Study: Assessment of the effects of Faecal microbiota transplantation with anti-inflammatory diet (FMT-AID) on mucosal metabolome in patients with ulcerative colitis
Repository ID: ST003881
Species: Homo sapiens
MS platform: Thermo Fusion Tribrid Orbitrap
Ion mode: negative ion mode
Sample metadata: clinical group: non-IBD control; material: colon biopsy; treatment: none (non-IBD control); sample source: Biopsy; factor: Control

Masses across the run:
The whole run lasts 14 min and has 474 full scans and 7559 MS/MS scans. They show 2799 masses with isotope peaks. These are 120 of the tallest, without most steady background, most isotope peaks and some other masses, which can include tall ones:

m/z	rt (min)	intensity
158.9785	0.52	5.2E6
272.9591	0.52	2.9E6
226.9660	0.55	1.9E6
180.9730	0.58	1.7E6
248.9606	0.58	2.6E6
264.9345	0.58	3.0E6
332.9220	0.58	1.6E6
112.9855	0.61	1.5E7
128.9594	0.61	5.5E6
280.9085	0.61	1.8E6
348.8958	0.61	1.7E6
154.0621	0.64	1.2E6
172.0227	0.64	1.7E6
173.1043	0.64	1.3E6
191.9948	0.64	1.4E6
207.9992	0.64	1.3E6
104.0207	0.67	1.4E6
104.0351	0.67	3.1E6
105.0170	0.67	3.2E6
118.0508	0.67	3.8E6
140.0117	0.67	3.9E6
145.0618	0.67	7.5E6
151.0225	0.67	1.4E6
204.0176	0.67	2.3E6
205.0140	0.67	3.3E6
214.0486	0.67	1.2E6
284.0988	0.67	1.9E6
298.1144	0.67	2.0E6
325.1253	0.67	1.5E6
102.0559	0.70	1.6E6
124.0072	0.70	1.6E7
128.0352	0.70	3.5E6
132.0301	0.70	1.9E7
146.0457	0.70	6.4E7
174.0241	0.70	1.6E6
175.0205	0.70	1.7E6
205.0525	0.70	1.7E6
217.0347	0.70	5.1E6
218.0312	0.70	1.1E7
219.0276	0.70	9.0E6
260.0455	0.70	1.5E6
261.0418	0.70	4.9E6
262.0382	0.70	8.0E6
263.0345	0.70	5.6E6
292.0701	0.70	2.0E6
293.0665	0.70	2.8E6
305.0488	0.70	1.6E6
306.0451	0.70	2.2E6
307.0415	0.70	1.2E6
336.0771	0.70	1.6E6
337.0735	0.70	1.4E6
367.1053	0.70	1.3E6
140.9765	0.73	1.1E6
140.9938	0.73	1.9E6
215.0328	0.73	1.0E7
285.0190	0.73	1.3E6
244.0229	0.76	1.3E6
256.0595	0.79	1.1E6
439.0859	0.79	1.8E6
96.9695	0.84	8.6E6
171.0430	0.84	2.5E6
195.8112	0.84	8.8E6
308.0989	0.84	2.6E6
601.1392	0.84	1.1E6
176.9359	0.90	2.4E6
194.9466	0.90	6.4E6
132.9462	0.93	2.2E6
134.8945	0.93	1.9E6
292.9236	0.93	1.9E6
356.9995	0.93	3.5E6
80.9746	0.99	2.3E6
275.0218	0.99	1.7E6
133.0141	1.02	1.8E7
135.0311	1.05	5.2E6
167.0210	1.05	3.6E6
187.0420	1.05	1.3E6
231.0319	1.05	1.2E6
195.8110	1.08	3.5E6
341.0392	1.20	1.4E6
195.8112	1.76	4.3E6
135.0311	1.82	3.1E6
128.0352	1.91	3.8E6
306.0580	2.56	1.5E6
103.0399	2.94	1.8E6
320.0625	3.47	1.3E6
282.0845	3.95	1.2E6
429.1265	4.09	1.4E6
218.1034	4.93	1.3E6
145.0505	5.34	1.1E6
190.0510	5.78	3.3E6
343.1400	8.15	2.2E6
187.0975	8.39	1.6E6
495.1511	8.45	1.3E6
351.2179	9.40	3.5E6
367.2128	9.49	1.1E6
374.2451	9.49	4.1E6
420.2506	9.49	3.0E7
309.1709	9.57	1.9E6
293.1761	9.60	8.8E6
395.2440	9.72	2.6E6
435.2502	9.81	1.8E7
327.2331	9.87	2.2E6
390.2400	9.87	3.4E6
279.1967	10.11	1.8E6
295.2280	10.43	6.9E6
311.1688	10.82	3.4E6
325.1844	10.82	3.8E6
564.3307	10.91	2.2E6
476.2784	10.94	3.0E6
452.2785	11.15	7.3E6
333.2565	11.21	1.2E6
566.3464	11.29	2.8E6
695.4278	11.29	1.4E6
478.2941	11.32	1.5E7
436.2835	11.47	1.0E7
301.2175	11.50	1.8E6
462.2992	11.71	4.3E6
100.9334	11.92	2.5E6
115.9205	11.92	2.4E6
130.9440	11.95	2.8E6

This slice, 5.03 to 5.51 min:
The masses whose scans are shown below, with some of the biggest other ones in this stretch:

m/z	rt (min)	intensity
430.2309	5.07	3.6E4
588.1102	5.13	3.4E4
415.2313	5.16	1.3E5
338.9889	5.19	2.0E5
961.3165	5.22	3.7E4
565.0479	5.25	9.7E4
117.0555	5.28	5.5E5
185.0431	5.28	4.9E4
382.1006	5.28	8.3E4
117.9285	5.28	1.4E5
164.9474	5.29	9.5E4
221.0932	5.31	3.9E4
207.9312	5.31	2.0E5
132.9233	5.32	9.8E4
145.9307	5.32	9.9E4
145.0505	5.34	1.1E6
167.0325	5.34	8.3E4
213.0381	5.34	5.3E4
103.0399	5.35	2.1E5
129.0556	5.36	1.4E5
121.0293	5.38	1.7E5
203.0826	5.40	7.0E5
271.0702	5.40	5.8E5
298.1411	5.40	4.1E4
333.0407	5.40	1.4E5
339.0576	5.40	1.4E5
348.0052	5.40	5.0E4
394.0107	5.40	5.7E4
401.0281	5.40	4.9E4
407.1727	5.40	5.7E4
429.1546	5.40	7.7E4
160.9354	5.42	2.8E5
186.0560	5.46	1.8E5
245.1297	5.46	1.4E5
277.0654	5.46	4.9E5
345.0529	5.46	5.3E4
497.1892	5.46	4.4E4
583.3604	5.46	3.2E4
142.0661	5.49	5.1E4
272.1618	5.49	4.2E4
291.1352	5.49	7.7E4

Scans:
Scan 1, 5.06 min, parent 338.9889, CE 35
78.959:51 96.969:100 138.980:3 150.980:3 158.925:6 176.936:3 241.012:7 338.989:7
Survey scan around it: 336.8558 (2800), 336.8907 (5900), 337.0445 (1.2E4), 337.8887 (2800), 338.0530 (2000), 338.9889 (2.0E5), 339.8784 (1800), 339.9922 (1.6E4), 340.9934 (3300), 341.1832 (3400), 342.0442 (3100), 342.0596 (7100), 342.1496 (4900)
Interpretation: Likely formula C6H14O12P2 ([M-H]-, ion C6H13O12P2-). Confidence 0.99. Likely class: Organooxygen compounds.
Peak formulas, by exact mass: 338.989 precursor | 241.012 C6H10O8P- loss of H3PO4 | 96.969 H2O4P- | 78.959 O3P-

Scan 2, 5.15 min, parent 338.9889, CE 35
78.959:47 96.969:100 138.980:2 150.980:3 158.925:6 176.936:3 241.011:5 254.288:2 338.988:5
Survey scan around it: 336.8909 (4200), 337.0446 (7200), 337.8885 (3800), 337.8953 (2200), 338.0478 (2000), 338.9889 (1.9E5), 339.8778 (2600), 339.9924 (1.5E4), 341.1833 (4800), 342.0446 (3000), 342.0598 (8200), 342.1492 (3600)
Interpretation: Likely formula C6H14O12P2 ([M-H]-, ion C6H13O12P2-). Confidence 0.99.
Peak formulas, by exact mass: 338.988 precursor | 241.011 C6H10O8P- loss of H3PO4 | 96.969 H2O4P- | 78.959 O3P-

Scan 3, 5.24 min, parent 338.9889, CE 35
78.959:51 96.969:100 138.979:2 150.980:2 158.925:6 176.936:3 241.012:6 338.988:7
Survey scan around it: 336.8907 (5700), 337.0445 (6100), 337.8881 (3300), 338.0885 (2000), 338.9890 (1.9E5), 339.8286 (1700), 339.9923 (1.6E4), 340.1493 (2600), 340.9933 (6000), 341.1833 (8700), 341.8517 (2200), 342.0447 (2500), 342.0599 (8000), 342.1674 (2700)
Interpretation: Likely formula C6H14O12P2 ([M-H]-, ion C6H13O12P2-). Confidence 0.99. Likely class: Organooxygen compounds.
Peak formulas, by exact mass: 338.988 precursor | 241.012 C6H10O8P- loss of H3PO4 | 96.969 H2O4P- | 78.959 O3P-

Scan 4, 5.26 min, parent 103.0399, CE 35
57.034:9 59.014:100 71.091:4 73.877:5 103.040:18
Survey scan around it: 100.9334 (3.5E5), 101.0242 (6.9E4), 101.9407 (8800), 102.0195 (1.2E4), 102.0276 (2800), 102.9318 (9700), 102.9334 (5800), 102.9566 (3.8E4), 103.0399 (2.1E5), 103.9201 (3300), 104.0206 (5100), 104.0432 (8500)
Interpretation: The ion is C4H7O3-. Confidence 1.00.
Peak formulas, by exact mass: 103.040 precursor | 59.014 C2H3O2- loss of C2H4O | 57.034 C3H5O- loss of CH2O2

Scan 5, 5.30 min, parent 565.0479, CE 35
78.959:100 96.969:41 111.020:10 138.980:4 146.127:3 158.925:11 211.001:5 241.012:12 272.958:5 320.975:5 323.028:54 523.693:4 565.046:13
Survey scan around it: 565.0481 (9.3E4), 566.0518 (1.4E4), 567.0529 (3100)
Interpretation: Level 2: Uridine diphosphate glucose | C15H24N2O17P2 | [M-H]- | O=c1nc(O)ccn1C1OC(COP(=O)(O)OP(=O)(O)OC2OC(CO)C(O)C(O)C2O)C(O)C1O Isomers are not excluded.
Peak formulas, by exact mass: 565.046 precursor | 323.028 C9H12N2O9P- | 320.975 C8H6N2O10P- | 241.012 C6H10O8P- | 211.001 C5H8O7P- | 138.980 C2H4O5P- | 111.020 C4H3N2O2- | 96.969 H2O4P- | 78.959 O3P-

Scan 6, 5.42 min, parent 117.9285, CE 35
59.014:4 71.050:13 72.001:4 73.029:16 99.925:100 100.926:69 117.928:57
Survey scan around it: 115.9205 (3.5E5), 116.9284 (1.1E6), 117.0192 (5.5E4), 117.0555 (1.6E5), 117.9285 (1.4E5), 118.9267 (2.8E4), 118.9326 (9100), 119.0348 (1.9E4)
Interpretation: Likely inorganic or metal-containing ion. Confidence 0.80.

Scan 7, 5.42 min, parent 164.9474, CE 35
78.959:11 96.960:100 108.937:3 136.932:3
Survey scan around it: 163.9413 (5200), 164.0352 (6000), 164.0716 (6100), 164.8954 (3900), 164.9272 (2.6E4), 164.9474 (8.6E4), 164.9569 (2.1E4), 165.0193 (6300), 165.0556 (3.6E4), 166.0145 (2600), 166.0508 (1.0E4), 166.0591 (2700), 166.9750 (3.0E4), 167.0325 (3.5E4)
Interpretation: Likely inorganic or metal-containing ion. Confidence 0.80. The spectrum may be mixed.

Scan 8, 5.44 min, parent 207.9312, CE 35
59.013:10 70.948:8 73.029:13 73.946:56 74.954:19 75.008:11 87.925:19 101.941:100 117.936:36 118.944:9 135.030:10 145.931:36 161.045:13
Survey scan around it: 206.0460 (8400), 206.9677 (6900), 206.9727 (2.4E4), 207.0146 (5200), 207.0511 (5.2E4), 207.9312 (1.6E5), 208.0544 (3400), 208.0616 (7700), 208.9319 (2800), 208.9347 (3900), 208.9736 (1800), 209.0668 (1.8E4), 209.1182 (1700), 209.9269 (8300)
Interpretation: Likely inorganic or metal-containing ion. Confidence 0.80.

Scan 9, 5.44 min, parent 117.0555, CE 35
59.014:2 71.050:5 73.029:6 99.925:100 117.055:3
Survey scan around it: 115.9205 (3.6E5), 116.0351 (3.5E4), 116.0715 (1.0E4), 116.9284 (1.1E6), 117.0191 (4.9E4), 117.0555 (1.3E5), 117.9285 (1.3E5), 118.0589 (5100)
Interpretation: The ion is C5H9O3-. This scan alone may not settle the call. Some main peaks are unassigned, so the spectrum may be mixed. The spectrum may be mixed.

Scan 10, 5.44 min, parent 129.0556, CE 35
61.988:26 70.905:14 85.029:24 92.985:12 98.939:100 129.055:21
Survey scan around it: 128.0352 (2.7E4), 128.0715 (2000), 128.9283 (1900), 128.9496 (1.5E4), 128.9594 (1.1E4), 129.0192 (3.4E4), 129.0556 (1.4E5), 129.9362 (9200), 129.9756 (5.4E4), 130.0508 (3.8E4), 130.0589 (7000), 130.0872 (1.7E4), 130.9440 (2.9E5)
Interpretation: Ion formula probably C6H9O3-. This scan alone may not settle the call. Some main peaks are unassigned, so the spectrum may be mixed.

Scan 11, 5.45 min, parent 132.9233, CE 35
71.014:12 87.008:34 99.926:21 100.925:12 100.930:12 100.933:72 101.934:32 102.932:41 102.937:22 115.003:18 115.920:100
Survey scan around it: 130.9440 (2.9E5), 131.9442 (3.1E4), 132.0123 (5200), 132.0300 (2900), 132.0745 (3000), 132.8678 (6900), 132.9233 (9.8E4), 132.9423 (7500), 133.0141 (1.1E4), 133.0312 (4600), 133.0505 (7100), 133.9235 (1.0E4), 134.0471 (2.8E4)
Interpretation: Likely inorganic or metal-containing ion. Confidence 0.80.

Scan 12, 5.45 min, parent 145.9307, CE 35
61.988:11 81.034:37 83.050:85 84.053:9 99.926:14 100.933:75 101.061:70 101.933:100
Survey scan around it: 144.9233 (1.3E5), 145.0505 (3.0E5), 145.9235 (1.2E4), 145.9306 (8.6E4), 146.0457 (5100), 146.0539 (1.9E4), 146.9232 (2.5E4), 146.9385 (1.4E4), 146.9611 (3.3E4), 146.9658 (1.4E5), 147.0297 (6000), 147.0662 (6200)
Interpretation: Likely inorganic or metal-containing ion. This scan alone may not settle the call. Confidence 0.78.

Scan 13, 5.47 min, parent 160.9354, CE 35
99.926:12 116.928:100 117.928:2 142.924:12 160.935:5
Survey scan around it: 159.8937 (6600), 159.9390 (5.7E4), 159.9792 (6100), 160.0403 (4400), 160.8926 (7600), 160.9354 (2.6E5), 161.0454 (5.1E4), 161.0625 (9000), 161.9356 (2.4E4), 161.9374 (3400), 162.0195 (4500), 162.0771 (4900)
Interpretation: Likely inorganic or metal-containing ion. Confidence 0.80.

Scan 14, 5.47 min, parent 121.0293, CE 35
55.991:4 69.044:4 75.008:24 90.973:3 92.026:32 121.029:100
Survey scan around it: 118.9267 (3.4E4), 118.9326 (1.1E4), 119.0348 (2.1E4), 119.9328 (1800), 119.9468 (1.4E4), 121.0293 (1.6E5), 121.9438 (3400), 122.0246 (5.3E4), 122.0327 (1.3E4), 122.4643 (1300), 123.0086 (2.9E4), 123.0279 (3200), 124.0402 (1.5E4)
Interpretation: Tentatively 3-Hydroxybenzaldehyde, O=Cc1cccc(O)c1 (C7H6O2, [M-H]-). This scan alone may not settle the call. Confidence 0.54.
Peak formulas, by exact mass: 121.029 precursor | 92.026 C6H4O-•
Candidates for C7H6O2 [M-H]-, with the chance of each: 3-Hydroxybenzaldehyde, O=Cc1cccc(O)c1 (0.54) | 4-hydroxybenzaldehyde, O=Cc1ccc(O)cc1 (0.24) | 3-(hydroxymethylidene)cyclopenta-1,4-diene-1-carbaldehyde, O=CC1=CC(=CO)C=C1 (0.03) | none of these (0.19)

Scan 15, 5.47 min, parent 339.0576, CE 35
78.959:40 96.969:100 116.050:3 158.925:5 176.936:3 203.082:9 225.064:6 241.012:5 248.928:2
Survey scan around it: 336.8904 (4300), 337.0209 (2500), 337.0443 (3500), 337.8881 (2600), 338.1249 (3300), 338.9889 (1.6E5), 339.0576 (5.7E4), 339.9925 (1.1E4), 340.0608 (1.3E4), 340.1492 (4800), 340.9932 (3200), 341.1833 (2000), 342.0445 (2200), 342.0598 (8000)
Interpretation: Likely inorganic or metal-containing ion. Confidence 0.80. The spectrum may be mixed.

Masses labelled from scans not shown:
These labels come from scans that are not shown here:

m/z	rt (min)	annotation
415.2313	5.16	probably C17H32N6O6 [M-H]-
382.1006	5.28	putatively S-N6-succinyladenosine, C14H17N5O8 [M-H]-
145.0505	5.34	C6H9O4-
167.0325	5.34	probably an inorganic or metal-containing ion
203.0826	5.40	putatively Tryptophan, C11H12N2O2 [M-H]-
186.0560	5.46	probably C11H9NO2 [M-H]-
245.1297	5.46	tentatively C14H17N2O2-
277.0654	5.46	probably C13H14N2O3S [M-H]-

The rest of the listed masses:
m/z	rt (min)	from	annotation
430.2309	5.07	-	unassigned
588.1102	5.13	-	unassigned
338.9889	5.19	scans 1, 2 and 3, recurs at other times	probably C6H14O12P2 [M-H]- (perhaps background, or a peak's tail)
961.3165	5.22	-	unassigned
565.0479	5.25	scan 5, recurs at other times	putatively Uridine diphosphate glucose or an isomer, C15H24N2O17P2 [M-H]- (perhaps background, or a peak's tail)
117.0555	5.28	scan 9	probably C5H9O3- (the spectrum may be mixed)
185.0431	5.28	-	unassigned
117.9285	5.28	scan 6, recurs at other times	probably an inorganic or metal-containing ion (perhaps background, or a peak's tail)
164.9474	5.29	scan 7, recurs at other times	probably an inorganic or metal-containing ion (perhaps background, or a peak's tail)
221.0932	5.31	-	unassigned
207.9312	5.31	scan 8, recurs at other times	probably an inorganic or metal-containing ion (perhaps background, or a peak's tail)
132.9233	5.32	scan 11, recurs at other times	probably an inorganic or metal-containing ion (perhaps background, or a peak's tail)
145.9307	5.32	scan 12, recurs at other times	probably an inorganic or metal-containing ion (perhaps background, or a peak's tail)
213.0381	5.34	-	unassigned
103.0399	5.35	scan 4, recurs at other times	C4H7O3- (perhaps background, or a peak's tail)
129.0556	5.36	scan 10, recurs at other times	tentatively C6H9O3- (the spectrum may be mixed) (perhaps background, or a peak's tail)
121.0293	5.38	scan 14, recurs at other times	tentatively 3-Hydroxybenzaldehyde, C7H6O2 [M-H]- (perhaps background, or a peak's tail)
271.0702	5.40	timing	probably [M-H+HCOONa]- of the molecule that gives 203.0826 (putatively Tryptophan)
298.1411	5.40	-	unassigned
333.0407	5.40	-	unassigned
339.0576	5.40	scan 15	probably an inorganic or metal-containing ion
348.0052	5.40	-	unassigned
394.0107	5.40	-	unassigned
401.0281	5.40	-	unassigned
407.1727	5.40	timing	probably [2M-H]- of the molecule that gives 203.0826 (putatively Tryptophan)
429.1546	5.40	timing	probably [2M+Na-2H]- of the molecule that gives 203.0826 (putatively Tryptophan)
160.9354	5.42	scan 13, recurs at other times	probably an inorganic or metal-containing ion (perhaps background, or a peak's tail)
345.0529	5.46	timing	probably [M-H+HCOONa]- of the molecule that gives 277.0654 (C13H14N2O3S)
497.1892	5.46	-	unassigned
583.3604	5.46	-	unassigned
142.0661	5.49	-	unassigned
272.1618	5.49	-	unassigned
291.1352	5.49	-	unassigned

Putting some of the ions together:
- At 5.40 min, 4 masses probably come from one molecule, putatively Tryptophan (C11H12N2O2): 203.0826 [M-H]-, 271.0702 [M-H+HCOONa]-, 407.1727 [2M-H]- and 429.1546 [2M+Na-2H]-.
- At 5.46 min, 2 masses probably come from one molecule, C13H14N2O3S: 277.0654 [M-H]- and 345.0529 [M-H+HCOONa]-.